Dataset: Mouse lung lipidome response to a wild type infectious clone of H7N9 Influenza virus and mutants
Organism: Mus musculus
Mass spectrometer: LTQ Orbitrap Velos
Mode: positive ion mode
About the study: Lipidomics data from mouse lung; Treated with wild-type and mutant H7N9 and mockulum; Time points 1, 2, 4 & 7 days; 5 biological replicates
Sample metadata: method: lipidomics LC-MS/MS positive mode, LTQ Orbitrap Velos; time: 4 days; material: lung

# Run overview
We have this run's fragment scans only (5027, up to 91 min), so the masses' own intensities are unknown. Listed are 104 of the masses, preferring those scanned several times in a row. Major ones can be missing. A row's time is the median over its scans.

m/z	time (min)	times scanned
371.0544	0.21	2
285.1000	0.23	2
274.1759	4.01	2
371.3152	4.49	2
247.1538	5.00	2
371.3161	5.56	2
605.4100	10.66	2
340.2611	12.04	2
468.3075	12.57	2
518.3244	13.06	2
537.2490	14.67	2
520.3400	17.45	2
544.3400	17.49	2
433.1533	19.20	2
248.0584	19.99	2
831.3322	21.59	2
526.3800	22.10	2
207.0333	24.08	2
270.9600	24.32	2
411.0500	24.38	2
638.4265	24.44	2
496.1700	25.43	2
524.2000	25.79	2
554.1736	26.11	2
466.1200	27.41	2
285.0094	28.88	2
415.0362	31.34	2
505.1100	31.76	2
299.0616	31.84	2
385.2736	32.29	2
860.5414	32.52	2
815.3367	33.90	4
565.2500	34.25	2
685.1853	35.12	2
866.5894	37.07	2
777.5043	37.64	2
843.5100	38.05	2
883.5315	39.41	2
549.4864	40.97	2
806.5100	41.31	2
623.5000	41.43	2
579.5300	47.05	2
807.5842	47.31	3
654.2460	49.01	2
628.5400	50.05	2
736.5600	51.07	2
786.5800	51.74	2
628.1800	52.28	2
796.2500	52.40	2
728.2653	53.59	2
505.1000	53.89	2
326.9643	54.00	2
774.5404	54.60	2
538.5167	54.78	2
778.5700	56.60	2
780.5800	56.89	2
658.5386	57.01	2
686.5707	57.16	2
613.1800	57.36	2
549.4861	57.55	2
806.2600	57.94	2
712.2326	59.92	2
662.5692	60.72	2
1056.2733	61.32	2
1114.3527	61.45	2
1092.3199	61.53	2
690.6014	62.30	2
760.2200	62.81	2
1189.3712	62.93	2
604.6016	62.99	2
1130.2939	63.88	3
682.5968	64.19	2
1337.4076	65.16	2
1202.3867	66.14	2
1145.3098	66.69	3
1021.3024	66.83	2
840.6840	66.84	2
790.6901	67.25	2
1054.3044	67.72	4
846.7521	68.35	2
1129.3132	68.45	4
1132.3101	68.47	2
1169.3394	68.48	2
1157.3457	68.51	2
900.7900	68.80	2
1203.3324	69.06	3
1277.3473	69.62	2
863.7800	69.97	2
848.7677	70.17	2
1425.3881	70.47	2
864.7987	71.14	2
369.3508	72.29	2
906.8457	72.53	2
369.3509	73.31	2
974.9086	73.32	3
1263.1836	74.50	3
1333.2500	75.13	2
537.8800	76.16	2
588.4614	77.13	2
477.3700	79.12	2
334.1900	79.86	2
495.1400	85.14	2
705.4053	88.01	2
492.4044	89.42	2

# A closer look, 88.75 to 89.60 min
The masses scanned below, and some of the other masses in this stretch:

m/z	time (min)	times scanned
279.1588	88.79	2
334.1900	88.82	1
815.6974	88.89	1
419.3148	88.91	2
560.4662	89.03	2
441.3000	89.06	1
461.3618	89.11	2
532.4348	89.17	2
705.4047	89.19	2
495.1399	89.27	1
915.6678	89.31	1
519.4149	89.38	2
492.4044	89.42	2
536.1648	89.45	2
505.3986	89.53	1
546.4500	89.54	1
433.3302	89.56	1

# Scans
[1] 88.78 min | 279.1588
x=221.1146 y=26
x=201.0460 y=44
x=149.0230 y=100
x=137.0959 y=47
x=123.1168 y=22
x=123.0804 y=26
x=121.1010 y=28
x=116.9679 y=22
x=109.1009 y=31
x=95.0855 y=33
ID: Ion C16H23O4+, likely [M+H]+ of C16H22O4; structure open. Estimated probability 0.84. Likely class: Benzene and substituted derivatives.
Peaks: m/z 95.0855 C7H11+; m/z 109.1009 C8H13+; m/z 121.1010 C9H13+; m/z 123.0804 C8H11O+; m/z 123.1168 C9H15+; m/z 137.0959 C9H13O+; m/z 149.0230 C8H5O3+

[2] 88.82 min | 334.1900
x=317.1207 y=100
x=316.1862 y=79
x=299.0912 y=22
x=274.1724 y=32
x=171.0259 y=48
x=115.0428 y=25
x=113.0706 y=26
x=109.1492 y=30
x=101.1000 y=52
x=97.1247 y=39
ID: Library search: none. No confident formula. Fragments with one fitting formula: 113.0706 C5H9N2O+.

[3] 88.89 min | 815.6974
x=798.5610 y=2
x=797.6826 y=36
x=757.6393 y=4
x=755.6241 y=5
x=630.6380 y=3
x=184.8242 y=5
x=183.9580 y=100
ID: Best ion formula, uncertain: C47H96N2O6P+. A better scan would help confirm this. Much of the strong signal is not assigned to this ion.

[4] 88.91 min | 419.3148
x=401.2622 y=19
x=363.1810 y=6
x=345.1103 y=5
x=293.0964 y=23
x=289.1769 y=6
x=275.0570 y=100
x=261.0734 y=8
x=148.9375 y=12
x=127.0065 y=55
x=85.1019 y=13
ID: Best ion formula, uncertain: C26H43O4+. A better scan would help confirm this. Much of the strong signal is not assigned to this ion.

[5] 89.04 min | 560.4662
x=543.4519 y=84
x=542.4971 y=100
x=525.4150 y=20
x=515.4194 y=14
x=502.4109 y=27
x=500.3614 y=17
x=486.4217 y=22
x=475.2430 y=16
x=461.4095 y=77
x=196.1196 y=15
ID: Best ion formula, uncertain: C35H62NO4+. A better scan would help confirm this. Much of the strong signal is not assigned to this ion.

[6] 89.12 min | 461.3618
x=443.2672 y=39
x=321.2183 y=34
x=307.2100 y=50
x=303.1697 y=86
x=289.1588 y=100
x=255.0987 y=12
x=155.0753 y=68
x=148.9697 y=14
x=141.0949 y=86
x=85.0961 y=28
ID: The ion is C29H49O4+. A better scan would help confirm this. Much of the strong signal is not assigned to this ion.

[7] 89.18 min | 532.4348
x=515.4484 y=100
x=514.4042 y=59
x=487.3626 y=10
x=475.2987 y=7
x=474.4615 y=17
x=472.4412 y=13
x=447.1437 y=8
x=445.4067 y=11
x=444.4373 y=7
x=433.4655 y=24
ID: Best ion formula, uncertain: C33H58NO4+. A better scan would help confirm this.

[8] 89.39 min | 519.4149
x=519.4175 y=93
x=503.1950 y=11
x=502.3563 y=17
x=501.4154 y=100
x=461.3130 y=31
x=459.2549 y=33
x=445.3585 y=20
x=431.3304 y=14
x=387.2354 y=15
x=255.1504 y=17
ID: Best ion formula, uncertain: C31H55N2O4+. A better scan would help confirm this.

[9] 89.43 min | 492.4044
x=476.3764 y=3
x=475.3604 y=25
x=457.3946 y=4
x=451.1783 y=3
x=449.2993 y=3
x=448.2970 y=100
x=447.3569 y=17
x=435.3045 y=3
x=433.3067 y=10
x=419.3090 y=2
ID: Best ion formula, uncertain: C30H54NO4+. A better scan would help confirm this. Much of the strong signal is not assigned to this ion.

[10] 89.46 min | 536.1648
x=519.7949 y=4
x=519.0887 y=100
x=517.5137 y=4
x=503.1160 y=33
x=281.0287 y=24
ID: Likely siloxane background ion. A better scan would help confirm this. Estimated probability 0.93.

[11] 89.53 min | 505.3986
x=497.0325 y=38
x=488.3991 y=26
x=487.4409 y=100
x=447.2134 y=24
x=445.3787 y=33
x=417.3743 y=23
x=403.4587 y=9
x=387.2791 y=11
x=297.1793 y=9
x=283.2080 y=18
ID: Best ion formula, uncertain: C30H53N2O4+. A better scan would help confirm this.

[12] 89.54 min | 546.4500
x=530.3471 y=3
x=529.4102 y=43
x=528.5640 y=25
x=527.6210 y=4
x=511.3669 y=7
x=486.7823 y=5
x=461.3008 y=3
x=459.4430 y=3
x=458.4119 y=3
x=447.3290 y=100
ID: Best ion formula, uncertain: C34H60NO4+. A better scan would help confirm this. Much of the strong signal is not assigned to this ion.

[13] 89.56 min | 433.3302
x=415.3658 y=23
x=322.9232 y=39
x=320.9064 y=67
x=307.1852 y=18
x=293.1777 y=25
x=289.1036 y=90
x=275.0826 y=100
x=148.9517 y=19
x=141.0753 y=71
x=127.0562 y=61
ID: Best ion formula, uncertain: C27H45O4+. A better scan would help confirm this. Much of the strong signal is not assigned to this ion.

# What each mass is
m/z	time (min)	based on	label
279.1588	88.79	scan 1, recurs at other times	probably C16H22O4 [M+H]+ (perhaps background, or a peak's tail)
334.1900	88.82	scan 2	no label
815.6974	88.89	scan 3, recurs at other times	tentatively C47H96N2O6P+ (the spectrum may be mixed) (perhaps background, or a peak's tail)
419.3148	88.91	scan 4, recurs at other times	tentatively C26H43O4+ (the spectrum may be mixed) (perhaps background, or a peak's tail)
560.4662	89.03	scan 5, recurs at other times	tentatively C35H62NO4+ (the spectrum may be mixed) (perhaps background, or a peak's tail)
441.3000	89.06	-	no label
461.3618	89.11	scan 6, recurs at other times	probably C29H49O4+ (the spectrum may be mixed) (perhaps background, or a peak's tail)
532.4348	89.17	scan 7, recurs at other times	tentatively C33H58NO4+ (perhaps background, or a peak's tail)
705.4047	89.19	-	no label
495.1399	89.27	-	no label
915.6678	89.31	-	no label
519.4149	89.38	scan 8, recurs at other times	tentatively C31H55N2O4+ (perhaps background, or a peak's tail)
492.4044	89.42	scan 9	tentatively C30H54NO4+ (the spectrum may be mixed)
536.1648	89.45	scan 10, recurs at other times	probably a siloxane background ion (perhaps background, or a peak's tail)
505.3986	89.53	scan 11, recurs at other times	tentatively C30H53N2O4+ (perhaps background, or a peak's tail)
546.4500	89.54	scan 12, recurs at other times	tentatively C34H60NO4+ (the spectrum may be mixed) (perhaps background, or a peak's tail)
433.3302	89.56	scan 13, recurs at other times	tentatively C27H45O4+ (the spectrum may be mixed) (perhaps background, or a peak's tail)